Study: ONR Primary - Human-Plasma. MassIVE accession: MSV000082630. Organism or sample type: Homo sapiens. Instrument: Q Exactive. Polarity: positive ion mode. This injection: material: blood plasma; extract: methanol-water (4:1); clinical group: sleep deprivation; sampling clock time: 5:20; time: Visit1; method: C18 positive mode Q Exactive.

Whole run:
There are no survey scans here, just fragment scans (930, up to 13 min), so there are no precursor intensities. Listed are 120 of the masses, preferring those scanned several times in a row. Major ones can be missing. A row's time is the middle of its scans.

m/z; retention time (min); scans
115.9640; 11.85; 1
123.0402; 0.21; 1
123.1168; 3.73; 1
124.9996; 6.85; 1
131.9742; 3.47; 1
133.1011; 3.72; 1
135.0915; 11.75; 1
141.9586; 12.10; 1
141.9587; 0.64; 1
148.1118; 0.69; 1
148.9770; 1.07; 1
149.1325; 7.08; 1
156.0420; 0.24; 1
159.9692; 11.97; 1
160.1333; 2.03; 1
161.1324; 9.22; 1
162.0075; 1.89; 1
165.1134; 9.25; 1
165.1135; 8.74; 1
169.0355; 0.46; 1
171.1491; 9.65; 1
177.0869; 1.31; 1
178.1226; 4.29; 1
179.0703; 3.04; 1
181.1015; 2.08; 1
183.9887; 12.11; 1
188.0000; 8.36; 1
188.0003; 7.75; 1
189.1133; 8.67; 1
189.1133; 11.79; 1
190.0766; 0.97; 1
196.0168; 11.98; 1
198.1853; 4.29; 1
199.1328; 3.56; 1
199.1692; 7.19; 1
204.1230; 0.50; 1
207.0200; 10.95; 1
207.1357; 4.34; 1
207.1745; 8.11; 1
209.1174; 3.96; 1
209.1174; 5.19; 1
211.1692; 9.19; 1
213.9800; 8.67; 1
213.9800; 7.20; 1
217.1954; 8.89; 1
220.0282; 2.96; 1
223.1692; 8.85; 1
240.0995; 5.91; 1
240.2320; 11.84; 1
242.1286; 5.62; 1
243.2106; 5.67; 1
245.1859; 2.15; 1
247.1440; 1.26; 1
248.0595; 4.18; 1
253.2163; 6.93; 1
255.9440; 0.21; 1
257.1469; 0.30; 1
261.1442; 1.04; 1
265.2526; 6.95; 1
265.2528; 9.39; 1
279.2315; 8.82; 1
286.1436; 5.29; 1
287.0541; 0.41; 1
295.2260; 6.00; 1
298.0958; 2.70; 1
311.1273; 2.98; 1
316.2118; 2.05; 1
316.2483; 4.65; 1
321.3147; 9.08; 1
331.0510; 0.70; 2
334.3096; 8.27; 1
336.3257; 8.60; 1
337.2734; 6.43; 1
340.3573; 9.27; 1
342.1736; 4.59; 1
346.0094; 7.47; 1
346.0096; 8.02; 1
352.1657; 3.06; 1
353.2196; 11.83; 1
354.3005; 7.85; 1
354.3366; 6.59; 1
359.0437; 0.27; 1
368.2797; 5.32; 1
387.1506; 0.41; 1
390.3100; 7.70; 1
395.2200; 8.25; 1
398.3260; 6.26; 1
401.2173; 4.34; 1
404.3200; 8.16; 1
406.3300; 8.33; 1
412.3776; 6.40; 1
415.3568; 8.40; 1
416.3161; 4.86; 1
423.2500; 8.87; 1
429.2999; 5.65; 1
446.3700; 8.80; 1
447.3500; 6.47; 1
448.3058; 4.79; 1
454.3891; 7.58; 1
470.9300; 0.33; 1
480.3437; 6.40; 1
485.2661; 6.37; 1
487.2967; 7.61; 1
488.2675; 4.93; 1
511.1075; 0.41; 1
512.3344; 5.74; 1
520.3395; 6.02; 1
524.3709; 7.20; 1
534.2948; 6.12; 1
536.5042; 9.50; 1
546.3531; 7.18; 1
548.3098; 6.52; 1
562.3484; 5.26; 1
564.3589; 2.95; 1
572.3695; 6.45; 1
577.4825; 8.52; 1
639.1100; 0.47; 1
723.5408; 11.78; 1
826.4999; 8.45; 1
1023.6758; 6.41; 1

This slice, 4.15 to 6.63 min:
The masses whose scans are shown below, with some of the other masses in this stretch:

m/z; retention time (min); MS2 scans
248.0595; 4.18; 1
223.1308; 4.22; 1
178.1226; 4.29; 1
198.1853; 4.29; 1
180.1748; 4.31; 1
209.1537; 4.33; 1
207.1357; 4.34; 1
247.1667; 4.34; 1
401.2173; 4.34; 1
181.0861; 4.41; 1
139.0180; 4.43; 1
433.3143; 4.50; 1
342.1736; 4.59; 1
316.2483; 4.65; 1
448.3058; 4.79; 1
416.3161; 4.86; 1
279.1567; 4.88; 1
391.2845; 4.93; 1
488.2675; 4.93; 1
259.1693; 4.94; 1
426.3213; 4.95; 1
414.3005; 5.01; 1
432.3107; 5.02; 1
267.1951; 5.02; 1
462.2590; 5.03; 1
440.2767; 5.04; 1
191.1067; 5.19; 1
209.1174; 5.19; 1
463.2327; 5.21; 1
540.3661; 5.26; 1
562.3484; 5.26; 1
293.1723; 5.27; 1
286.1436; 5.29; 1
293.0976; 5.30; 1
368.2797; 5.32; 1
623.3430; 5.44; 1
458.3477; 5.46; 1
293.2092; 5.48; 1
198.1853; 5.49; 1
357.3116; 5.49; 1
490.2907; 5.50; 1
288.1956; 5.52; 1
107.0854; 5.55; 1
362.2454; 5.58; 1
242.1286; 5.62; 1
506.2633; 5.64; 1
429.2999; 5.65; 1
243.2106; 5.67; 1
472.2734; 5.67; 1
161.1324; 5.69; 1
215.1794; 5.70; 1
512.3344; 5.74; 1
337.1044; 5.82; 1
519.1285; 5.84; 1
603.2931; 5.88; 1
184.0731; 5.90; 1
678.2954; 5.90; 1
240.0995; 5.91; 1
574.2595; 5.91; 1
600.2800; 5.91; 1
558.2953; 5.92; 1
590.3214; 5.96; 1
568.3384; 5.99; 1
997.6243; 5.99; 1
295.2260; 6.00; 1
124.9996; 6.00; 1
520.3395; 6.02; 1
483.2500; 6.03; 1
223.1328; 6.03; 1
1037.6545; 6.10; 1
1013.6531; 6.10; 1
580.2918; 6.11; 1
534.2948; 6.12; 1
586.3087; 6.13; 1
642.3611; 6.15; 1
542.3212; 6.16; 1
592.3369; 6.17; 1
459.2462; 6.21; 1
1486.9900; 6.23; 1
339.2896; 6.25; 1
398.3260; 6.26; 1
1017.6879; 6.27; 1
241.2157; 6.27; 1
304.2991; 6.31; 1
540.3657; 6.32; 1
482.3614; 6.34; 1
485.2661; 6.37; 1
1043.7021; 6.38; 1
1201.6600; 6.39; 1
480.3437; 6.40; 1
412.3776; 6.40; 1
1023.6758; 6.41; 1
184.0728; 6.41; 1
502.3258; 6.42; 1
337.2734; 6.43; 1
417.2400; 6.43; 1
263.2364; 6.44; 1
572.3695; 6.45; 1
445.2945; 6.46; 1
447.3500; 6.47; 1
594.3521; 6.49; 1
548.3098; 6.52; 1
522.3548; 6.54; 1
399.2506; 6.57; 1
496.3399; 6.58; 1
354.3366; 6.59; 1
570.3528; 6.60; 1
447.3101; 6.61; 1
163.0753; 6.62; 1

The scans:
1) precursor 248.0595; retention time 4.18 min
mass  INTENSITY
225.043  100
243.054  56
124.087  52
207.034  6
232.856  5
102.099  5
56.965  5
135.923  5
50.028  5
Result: Reads as siloxane background ion. Estimated probability 0.95.

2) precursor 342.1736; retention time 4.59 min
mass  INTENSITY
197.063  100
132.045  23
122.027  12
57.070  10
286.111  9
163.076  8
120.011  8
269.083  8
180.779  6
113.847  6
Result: C17H28NO4S+; most likely C17H27NO4S as [M+H]+. No structure assigned. Estimated probability 0.74. Likely class: Carboxylic acids and derivatives.
Assigned peaks: 57.070: C4H9+ | 120.011: C3H6NO2S+ | 122.027: C3H8NO2S+ | 132.045: C8H6NO+ | 163.076: C10H11O2+ (loss of C7H17NO2S) | 197.063: C10H13O2S+ (loss of C7H15NO2) | 286.111: C13H20NO4S+ (loss of C4H8)
Structure candidates for C17H27NO4S [M+H]+, most likely first: CC(C)(C)c1cc(C(C)(C)C)c(SCC(N)C(=O)O)c(O)c1O 9% | CC(C)(C)c1cc(O)c(C(C)(C)C)c(SCC(N)C(=O)O)c1O (in silico) 3% | none of these 88%

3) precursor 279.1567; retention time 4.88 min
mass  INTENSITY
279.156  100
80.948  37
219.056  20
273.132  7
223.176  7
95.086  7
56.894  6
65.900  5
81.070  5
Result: Low-mass fragments fit 95.086 C7H11+, 81.070 C6H9+.

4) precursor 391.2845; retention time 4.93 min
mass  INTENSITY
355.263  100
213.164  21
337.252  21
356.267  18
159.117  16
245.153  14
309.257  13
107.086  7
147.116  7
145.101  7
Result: The ion is C24H39O4+. Estimated probability 1.00. Likely class: Steroids and steroid derivatives.
Assigned peaks: 107.086: C8H11+ | 145.101: C11H13+ | 147.116: C11H15+ | 159.117: C12H15+ | 213.164: C16H21+ (loss of C8H18O4) | 245.153: C16H21O2+ (loss of C8H18O2) | 309.257: C23H33+ | 337.252: C24H33O+ (loss of 3 H2O) | 355.263: C24H35O2+ (loss of 2 H2O)

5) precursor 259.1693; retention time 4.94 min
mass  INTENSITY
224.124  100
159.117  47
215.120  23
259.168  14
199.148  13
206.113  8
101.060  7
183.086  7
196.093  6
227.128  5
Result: Precursor loses C2H4O2 to 199.148. Low-mass fragments fit 159.117 C12H15+, 101.060 C5H9O2+.

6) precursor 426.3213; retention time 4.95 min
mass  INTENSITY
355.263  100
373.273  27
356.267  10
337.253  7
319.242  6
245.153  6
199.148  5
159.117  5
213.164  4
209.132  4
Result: Level 2: cholic acid | C24H40O5 | [M+NH4]+ | CC(CCC(=O)O)C1CCC2C3C(O)CC4CC(O)CCC4(C)C3CC(O)C12C. (Steroids and steroid derivatives).
Assigned peaks: 159.117: C12H15+ | 199.148: C15H19+ | 209.132: C16H17+ | 213.164: C16H21+ | 337.253: C24H33O+ | 355.263: C24H35O2+ | 373.273: C24H37O3+ (loss of 2 H2O + NH3)

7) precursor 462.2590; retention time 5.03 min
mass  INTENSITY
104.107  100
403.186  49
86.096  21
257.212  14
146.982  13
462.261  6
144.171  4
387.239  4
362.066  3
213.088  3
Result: Probably LPC 12:0, C20H42NO7P, as [M+Na]+. Estimated probability 0.74.
Assigned peaks: 86.096: C5H12N+ | 104.107: C5H14NO+ | 146.982: C2H5NaO4P+ | 257.212: C15H29O3+ | 403.186: C17H33NaO7P+ (loss of C3H9N) | 462.261: C20H42NNaO7P+ (precursor)

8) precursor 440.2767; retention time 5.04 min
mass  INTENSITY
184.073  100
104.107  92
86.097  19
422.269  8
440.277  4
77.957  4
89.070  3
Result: Appears at about the same time as scan 7, and the two masses fit one molecule, C20H42NO7P, as [M+Na]+ there and [M+H]+ here. Level 3: LPC 12:0 | C20H42NO7P | [M+H]+.
Assigned peaks: 86.097: C5H12N+ | 104.107: C5H14NO+ | 184.073: C5H15NO4P+ | 440.277: C20H43NO7P+ (precursor)

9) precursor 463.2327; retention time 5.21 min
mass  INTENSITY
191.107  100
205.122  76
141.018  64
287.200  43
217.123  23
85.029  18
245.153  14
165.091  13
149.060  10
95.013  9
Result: The ion is C25H35O8+. Estimated probability 0.98.
Assigned peaks: 85.029: C4H5O2+ | 95.013: C5H3O2+ | 141.018: C6H5O4+ | 149.060: C9H9O2+ | 165.091: C10H13O2+ | 191.107: C12H15O2+ | 205.122: C13H17O2+ | 217.123: C14H17O2+ | 245.153: C16H21O2+ | 287.200: C19H27O2+ (loss of C6H8O6)

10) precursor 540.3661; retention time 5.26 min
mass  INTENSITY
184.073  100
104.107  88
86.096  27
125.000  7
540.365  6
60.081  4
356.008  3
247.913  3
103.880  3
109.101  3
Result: C26H55NO8P+; most likely C26H54NO8P as [M+H]+. No structure assigned. Estimated probability 0.94. Likely class: Glycerophospholipids.
Assigned peaks: 86.096: C5H12N+ | 104.107: C5H14NO+ | 125.000: C2H6O4P+ | 184.073: C5H15NO4P+ | 540.365: C26H55NO8P+ (precursor)

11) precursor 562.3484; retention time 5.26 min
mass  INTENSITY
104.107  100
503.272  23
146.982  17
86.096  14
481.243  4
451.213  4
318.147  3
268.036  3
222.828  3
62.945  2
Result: Appears at about the same time as scan 10, and together they fit one molecule, C26H54NO8P, as [M+H]+ there and [M+Na]+ here. Tentatively the lipid LPC 18:0;O (C26H54NO8P, [M+Na]+). Estimated probability 0.88.
Assigned peaks: 86.096: C5H12N+ | 104.107: C5H14NO+ | 146.982: C2H5NaO4P+

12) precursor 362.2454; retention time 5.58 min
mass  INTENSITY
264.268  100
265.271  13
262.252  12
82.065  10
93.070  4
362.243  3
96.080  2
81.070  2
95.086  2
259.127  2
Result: Probably SPBP 18:1;O2, C18H38NO5P, as [M+H-H2O]+. Estimated probability 0.81.
Assigned peaks: 82.065: C5H8N+ | 93.070: C7H9+ | 262.252: C18H32N+ | 264.268: C18H34N+ (loss of H3PO4) | 362.243: C18H37NO4P+ (precursor)

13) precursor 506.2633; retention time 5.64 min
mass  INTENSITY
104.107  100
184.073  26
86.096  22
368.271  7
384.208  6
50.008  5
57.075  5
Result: Tentatively the lipid LPC 14:0 (C22H46NO7P, [M+K]+). Estimated probability 0.61.
Assigned peaks: 86.096: C5H12N+ | 104.107: C5H14NO+

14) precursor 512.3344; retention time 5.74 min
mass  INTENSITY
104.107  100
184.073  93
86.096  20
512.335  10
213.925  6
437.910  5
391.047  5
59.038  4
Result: Tentatively the lipid LPC 16:0;O (C24H50NO8P, [M+H]+). Estimated probability 0.97.
Assigned peaks: 86.096: C5H12N+ | 104.107: C5H14NO+ | 184.073: C5H15NO4P+ | 512.335: C24H51NO8P+ (precursor)

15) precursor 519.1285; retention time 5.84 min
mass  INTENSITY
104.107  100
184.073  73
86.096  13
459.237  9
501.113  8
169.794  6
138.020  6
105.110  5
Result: Low-mass fragments fit 104.107 C5H14NO+, 86.096 C5H12N+. Commonly read as 104.107 (choline), though other structures fit.

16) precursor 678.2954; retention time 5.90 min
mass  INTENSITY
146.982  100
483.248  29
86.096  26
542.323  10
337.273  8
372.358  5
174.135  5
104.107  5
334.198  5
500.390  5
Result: Low-mass fragments fit 174.135 C6H16N5O+, 86.096 C5H12N+. Commonly read as 86.096 (leucine or isoleucine immonium), though other structures fit.

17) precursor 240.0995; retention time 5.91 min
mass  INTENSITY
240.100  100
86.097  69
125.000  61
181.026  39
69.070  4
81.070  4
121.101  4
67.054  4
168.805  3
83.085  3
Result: [M]+ of C8H19NO5P; a weak lead is C[N+](C)(C)CCOP(=O)(O)OCCC=O or something close to it. Estimated probability 0.50. Likely class: Organic phosphoric acids and derivatives.
Assigned peaks: 67.054: C5H7+ | 69.070: C5H9+ (loss of C3H10NO5P) | 81.070: C6H9+ | 83.085: C6H11+ (loss of C2H8NO5P) | 86.097: C5H12N+ (loss of C3H7O5P) | 125.000: C2H6O4P+ (loss of C6H13NO) | 181.026: C5H10O5P+ (loss of C3H9N) | 240.100: C8H19NO5P+ (precursor)

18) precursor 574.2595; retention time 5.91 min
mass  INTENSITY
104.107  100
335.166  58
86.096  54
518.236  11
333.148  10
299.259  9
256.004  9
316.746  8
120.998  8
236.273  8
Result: Candidate ion formulas, none certain: C32H41NNaO5S+ 0.11. Low-mass fragments fit 104.107 C5H14NO+, 86.096 C5H12N+. Commonly read as 104.107 (choline), 86.096 (leucine or isoleucine immonium), though other structures fit.

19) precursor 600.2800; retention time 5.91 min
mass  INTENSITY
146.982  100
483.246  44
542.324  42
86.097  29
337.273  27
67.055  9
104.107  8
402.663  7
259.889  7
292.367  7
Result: Low-mass fragments fit 104.107 C5H14NO+, 86.097 C5H12N+, 67.055 C5H7+. Commonly read as 86.097 (leucine or isoleucine immonium), though other structures fit.

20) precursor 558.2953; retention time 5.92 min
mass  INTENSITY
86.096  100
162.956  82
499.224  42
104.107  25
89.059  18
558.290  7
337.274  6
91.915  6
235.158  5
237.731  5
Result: C26H50KNO7P+; most likely C26H50NO7P as [M+K]+. No structure assigned. Estimated probability 0.73.
Assigned peaks: 86.096: C5H12N+ | 104.107: C5H14NO+ | 162.956: C2H5KO4P+ | 337.274: C21H37O3+ | 499.224: C23H41KO7P+ (loss of C3H9N) | 558.290: C26H50KNO7P+ (precursor)

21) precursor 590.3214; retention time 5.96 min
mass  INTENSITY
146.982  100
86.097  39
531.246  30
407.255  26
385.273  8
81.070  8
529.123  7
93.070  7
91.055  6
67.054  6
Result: Tentatively the lipid LPC 22:6 (C30H50NO7P, [M+Na]+). Estimated probability 0.59.
Assigned peaks: 67.054: C5H7+ | 81.070: C6H9+ | 86.097: C5H12N+ | 91.055: C7H7+ | 93.070: C7H9+ | 146.982: C2H5NaO4P+ | 385.273: C25H37O3+ | 531.246: C27H41NaO7P+ (loss of C3H9N)

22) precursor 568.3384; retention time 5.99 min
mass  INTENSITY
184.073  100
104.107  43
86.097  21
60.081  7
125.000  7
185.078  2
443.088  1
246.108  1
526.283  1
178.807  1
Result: Elutes with scan 21, and together they fit one molecule, C30H50NO7P, as [M+Na]+ there and [M+H]+ here. Level 3: LPC 22:6 | C30H50NO7P | [M+H]+.
Assigned peaks: 60.081: C3H10N+ | 86.097: C5H12N+ | 104.107: C5H14NO+ | 125.000: C2H6O4P+ | 184.073: C5H15NO4P+

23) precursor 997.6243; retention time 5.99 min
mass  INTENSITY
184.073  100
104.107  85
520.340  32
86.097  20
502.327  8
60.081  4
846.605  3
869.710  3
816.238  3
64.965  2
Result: Low-mass fragments fit 104.107 C5H14NO+, 86.097 C5H12N+. Commonly read as 104.107 (choline), though other structures fit.

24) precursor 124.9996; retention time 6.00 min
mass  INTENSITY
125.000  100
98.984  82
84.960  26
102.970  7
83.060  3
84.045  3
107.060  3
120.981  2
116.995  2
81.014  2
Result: Reads as inorganic or metal-containing ion. Estimated probability 0.80.

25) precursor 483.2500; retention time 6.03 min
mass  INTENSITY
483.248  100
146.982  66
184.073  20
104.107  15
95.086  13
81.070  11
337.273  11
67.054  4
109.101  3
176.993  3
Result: Low-mass fragments fit 104.107 C5H14NO+, 95.086 C7H11+, 81.070 C6H9+, 67.054 C5H7+. Commonly read as 104.107 (choline), though other structures fit.

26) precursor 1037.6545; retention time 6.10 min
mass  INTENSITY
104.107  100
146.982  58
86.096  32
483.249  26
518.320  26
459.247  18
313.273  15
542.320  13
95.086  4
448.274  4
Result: Tentatively the lipid LPC 17:1 (C25H50NO7P, [2M+Na]+). This ion alone may not settle the call. Estimated probability 0.62.
Assigned peaks: 86.096: C5H12N+ | 104.107: C5H14NO+ | 146.982: C2H5NaO4P+ | 518.320: C24H50NNaO7P+

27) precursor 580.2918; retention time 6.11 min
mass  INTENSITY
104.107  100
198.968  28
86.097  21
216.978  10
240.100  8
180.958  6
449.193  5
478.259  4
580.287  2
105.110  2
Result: Low-mass fragments fit 104.107 C5H14NO+, 86.097 C5H12N+. Commonly read as 104.107 (choline), 86.097 (leucine or isoleucine immonium), though other structures fit.

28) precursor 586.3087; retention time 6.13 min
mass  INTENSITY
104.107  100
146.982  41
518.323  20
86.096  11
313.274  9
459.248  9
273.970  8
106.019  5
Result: Low-mass fragments fit 104.107 C5H14NO+, 86.096 C5H12N+. Commonly read as 104.107 (choline), though other structures fit.

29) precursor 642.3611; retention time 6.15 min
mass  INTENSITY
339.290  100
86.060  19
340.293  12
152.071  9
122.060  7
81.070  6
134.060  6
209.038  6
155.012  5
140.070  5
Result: Low-mass fragments fit 152.071 C8H10NO2+, 140.070 C7H10NO2+, 122.060 C7H8NO+, 86.060 C4H8NO+, 81.070 C6H9+.

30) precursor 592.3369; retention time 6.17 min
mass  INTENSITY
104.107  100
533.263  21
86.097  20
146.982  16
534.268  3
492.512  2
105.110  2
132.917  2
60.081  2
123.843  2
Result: Tentatively the lipid LPC 22:5 (C30H52NO7P, [M+Na]+). Estimated probability 0.57.
Assigned peaks: 86.097: C5H12N+ | 104.107: C5H14NO+ | 146.982: C2H5NaO4P+ | 533.263: C27H43NaO7P+ (loss of C3H9N)

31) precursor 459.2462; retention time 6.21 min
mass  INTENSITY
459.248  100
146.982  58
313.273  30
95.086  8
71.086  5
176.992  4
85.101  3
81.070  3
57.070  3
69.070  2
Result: Ion formula probably C21H41NaO7P+. Estimated probability 0.59. Likely class: Glycerophospholipids.
Assigned peaks: 57.070: C4H9+ | 71.086: C5H11+ | 81.070: C6H9+ | 85.101: C6H13+ | 95.086: C7H11+ | 146.982: C2H5NaO4P+ | 176.992: C3H7NaO5P+ | 313.273: C19H37O3+ (loss of C2H4NaO4P) | 459.248: C21H41NaO7P+ (precursor)
Structure candidates for C21H41O7P [M+Na]+, most likely first: CCCCCCCCCCCCCCCC(=O)OCC(O)COP1(=O)OCCO1 (in silico) 12% | none of these 88%

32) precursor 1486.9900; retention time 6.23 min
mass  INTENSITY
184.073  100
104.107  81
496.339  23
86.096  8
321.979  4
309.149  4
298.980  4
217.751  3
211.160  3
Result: Low-mass fragments fit 104.107 C5H14NO+, 86.096 C5H12N+. Commonly read as 104.107 (choline), though other structures fit.

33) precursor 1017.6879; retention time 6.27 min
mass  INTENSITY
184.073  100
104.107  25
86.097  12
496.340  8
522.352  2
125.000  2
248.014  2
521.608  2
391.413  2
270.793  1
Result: Low-mass fragments fit 104.107 C5H14NO+, 86.097 C5H12N+. Commonly read as 104.107 (choline), though other structures fit.

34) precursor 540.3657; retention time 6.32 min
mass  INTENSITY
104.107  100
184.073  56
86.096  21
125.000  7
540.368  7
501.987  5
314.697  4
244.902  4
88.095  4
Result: C26H55NO8P+; most likely C26H54NO8P as [M+H]+. No structure assigned. Estimated probability 0.93. Likely class: Glycerophospholipids.
Assigned peaks: 86.096: C5H12N+ | 104.107: C5H14NO+ | 125.000: C2H6O4P+ | 184.073: C5H15NO4P+ | 540.368: C26H55NO8P+ (precursor)

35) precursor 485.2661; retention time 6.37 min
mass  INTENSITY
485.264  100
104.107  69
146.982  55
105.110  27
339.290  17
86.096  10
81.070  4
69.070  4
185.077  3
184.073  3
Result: Low-mass fragments fit 104.107 C5H14NO+, 86.096 C5H12N+, 81.070 C6H9+, 69.070 C5H9+. Commonly read as 104.107 (choline), though other structures fit.

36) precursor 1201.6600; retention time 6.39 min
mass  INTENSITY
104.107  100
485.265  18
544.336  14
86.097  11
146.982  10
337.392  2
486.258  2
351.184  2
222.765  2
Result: Low-mass fragments fit 104.107 C5H14NO+, 86.097 C5H12N+. Commonly read as 104.107 (choline), though other structures fit.

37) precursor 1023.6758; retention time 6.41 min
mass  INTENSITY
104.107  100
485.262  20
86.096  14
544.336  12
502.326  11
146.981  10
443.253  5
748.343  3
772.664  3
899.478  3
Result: Low-mass fragments fit 104.107 C5H14NO+, 86.096 C5H12N+. Commonly read as 104.107 (choline), though other structures fit.

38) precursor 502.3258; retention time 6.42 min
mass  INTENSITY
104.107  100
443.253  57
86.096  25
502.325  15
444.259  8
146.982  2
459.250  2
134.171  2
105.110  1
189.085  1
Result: C24H50NNaO6P+; most likely C24H50NO6P as [M+Na]+. No structure assigned. Estimated probability 1.00. Likely class: Glycerophospholipids.
Assigned peaks: 86.096: C5H12N+ | 104.107: C5H14NO+ | 443.253: C21H41NaO6P+ (loss of C3H9N) | 502.325: C24H50NNaO6P+ (precursor)

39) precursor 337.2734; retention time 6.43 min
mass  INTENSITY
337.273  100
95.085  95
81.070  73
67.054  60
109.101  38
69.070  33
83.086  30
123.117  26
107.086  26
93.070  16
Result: Probably MG 18:2, C21H38O4, as [M+H-H2O]+. Estimated probability 0.78.
Assigned peaks: 67.054: C5H7+ | 69.070: C5H9+ | 81.070: C6H9+ | 83.086: C6H11+ | 93.070: C7H9+ | 95.085: C7H11+ | 107.086: C8H11+ | 109.101: C8H13+ | 123.117: C9H15+ | 337.273: C21H37O3+ (precursor)

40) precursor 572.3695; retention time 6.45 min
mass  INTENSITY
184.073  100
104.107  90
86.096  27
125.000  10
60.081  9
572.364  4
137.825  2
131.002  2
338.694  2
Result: Fragments are those of a lysophosphatidylcholine. Mass fits LPC 22:4, C30H54NO7P, as [M+H]+. The chain is known only by its carbons and double bonds.
Assigned peaks: 60.081: C3H10N+ | 86.096: C5H12N+ | 104.107: C5H14NO+ | 125.000: C2H6O4P+ | 184.073: C5H15NO4P+

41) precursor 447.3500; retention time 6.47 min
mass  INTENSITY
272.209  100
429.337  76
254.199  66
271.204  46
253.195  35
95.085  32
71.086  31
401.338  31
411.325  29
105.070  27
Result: Low-mass fragments fit 105.070 C8H9+, 95.085 C7H11+, 71.086 C5H11+.

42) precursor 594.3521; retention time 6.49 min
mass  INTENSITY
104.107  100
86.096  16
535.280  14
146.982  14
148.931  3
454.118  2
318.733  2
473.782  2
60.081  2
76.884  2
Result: Comes out with scan 40, and together they fit one molecule, C30H54NO7P, as [M+H]+ there and [M+Na]+ here. Tentatively the lipid LPC 22:4 (C30H54NO7P, [M+Na]+). Estimated probability 0.62.
Assigned peaks: 86.096: C5H12N+ | 104.107: C5H14NO+ | 146.982: C2H5NaO4P+ | 535.280: C27H45NaO7P+ (loss of C3H9N)

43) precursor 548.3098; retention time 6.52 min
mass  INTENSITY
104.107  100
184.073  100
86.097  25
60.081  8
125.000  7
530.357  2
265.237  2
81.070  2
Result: Low-mass fragments fit 104.107 C5H14NO+, 86.097 C5H12N+, 60.081 C3H10N+. Commonly read as 104.107 (choline), though other structures fit.

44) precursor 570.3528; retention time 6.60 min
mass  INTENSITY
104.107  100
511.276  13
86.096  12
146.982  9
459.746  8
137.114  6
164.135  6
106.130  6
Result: Tentatively the lipid LPC 20:2 (C28H54NO7P, [M+Na]+). Estimated probability 0.52.
Assigned peaks: 86.096: C5H12N+ | 104.107: C5H14NO+ | 146.982: C2H5NaO4P+

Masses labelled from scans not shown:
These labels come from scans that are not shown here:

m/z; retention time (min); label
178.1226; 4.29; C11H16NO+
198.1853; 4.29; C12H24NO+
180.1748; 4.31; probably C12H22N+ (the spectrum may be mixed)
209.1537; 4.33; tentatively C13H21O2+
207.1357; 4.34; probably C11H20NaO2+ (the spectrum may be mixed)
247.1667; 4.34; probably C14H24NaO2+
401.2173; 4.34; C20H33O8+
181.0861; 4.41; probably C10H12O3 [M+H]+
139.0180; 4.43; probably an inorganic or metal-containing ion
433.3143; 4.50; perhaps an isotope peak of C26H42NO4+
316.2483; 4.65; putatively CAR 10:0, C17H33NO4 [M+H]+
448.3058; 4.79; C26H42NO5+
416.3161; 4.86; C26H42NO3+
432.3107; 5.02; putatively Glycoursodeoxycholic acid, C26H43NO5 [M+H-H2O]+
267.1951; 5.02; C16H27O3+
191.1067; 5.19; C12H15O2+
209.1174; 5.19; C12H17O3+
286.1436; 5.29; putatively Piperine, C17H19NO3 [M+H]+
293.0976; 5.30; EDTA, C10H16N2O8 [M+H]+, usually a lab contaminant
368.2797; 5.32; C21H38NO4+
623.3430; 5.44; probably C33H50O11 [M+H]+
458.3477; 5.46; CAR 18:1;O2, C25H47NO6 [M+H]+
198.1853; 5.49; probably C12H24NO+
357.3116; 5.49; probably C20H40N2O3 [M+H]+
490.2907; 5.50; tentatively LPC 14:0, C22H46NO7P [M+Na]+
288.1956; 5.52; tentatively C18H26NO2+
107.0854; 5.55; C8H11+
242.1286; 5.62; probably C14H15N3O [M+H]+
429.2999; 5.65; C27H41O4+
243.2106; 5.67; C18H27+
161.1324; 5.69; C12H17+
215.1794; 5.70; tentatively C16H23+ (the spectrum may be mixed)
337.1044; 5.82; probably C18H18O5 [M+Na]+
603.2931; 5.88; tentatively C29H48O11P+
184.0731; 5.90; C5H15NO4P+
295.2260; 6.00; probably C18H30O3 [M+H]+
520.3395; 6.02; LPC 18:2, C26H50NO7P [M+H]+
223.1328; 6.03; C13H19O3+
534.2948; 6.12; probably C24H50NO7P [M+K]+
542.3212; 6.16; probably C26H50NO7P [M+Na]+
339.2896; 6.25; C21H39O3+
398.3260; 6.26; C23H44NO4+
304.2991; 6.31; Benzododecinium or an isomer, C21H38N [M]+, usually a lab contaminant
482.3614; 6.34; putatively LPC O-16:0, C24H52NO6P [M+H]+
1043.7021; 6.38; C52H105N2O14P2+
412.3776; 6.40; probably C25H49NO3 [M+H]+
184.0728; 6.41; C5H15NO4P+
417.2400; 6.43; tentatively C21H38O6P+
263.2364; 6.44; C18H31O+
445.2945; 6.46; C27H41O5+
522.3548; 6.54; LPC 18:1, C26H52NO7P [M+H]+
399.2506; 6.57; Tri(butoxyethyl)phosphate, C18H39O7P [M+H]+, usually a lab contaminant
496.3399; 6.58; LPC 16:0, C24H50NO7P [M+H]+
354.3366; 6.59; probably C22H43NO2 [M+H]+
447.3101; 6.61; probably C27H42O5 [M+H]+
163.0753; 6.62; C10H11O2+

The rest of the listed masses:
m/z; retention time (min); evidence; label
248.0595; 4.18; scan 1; probably a siloxane background ion
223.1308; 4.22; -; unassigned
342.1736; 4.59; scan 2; probably C17H27NO4S [M+H]+
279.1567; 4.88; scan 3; unassigned
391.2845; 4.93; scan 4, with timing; probably [M+H-H2O]+ of the molecule that gives 426.3213 (putatively cholic acid)
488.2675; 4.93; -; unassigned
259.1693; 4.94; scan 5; unassigned
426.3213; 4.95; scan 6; putatively cholic acid, C24H40O5 [M+NH4]+
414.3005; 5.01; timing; probably [M+H-2H2O]+ of the molecule that gives 432.3107 (putatively Glycoursodeoxycholic acid)
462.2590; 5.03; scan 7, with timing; probably [M+Na]+ of the molecule that gives 440.2767 (LPC 12:0)
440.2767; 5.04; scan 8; LPC 12:0, C20H42NO7P [M+H]+
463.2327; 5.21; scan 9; C25H35O8+
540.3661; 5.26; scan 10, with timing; probably [M+H]+ of the molecule that gives 562.3484 (tentatively LPC 18:0;O)
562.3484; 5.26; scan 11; tentatively LPC 18:0;O, C26H54NO8P [M+Na]+
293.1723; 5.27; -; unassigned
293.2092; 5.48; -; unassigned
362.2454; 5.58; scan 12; likely SPBP 18:1;O2, C18H38NO5P [M+H-H2O]+
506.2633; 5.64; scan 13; tentatively LPC 14:0, C22H46NO7P [M+K]+
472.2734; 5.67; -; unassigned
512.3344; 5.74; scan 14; tentatively LPC 16:0;O, C24H50NO8P [M+H]+
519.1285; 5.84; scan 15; unassigned
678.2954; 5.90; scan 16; unassigned
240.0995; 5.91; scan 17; tentatively C[N+](C)(C)CCOP(=O)(O)OCCC=O or an isomer, C8H19NO5P [M]+
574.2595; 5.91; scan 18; unassigned
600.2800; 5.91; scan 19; unassigned
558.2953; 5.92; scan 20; probably C26H50NO7P [M+K]+
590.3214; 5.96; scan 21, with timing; probably [M+Na]+ of the molecule that gives 568.3384 (LPC 22:6)
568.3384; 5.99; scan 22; LPC 22:6, C30H50NO7P [M+H]+
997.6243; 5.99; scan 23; unassigned
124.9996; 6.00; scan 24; probably an inorganic or metal-containing ion
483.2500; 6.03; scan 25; unassigned
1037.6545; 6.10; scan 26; tentatively LPC 17:1, C25H50NO7P [2M+Na]+, often an added standard
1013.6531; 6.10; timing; probably [2M+Na]+ of the molecule that gives 534.2948 (C24H50NO7P)
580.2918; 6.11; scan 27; unassigned
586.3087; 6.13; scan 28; unassigned
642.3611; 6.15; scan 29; unassigned
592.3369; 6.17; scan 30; tentatively LPC 22:5, C30H52NO7P [M+Na]+
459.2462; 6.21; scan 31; tentatively C21H41NaO7P+
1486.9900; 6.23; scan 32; unassigned
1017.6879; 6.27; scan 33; unassigned
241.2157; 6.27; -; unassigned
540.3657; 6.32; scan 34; probably C26H54NO8P [M+H]+
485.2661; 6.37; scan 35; unassigned
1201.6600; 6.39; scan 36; unassigned
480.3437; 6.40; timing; probably [M+H]+ of the molecule that gives 502.3258 (C24H50NO6P)
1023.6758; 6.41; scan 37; unassigned
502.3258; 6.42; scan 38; probably C24H50NO6P [M+Na]+
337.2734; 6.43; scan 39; likely MG 18:2, C21H38O4 [M+H-H2O]+
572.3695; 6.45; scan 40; LPC 22:4, C30H54NO7P [M+H]+
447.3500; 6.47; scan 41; unassigned
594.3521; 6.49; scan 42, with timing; probably [M+Na]+ of the molecule that gives 572.3695 (LPC 22:4)
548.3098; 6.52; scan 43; unassigned
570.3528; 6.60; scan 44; tentatively LPC 20:2, C28H54NO7P [M+Na]+

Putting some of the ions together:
- At 4.95 min, 2 masses probably come from one molecule, putatively cholic acid (C24H40O5): 426.3213 [M+NH4]+ and 391.2845 [M+H-H2O]+.
- At 5.02 min, 2 masses probably come from one molecule, putatively Glycoursodeoxycholic acid (C26H43NO5): 432.3107 [M+H-H2O]+ and 414.3005 [M+H-2H2O]+.
- At 5.04 min, 2 masses probably come from one molecule, LPC 12:0 (C20H42NO7P): 440.2767 [M+H]+ and 462.2590 [M+Na]+.
- At 5.26 min, 2 masses probably come from one molecule, tentatively LPC 18:0;O (C26H54NO8P): 562.3484 [M+Na]+ and 540.3661 [M+H]+.
- At 5.99 min, 2 masses probably come from one molecule, LPC 22:6 (C30H50NO7P): 568.3384 [M+H]+ and 590.3214 [M+Na]+.
- At 6.12 min, 2 masses probably come from one molecule, C24H50NO7P: 534.2948 [M+K]+ and 1013.6531 [2M+Na]+.
- At 6.42 min, 2 masses probably come from one molecule, C24H50NO6P: 502.3258 [M+Na]+ and 480.3437 [M+H]+.
- At 6.45 min, 2 masses probably come from one molecule, LPC 22:4 (C30H54NO7P): 572.3695 [M+H]+ and 594.3521 [M+Na]+.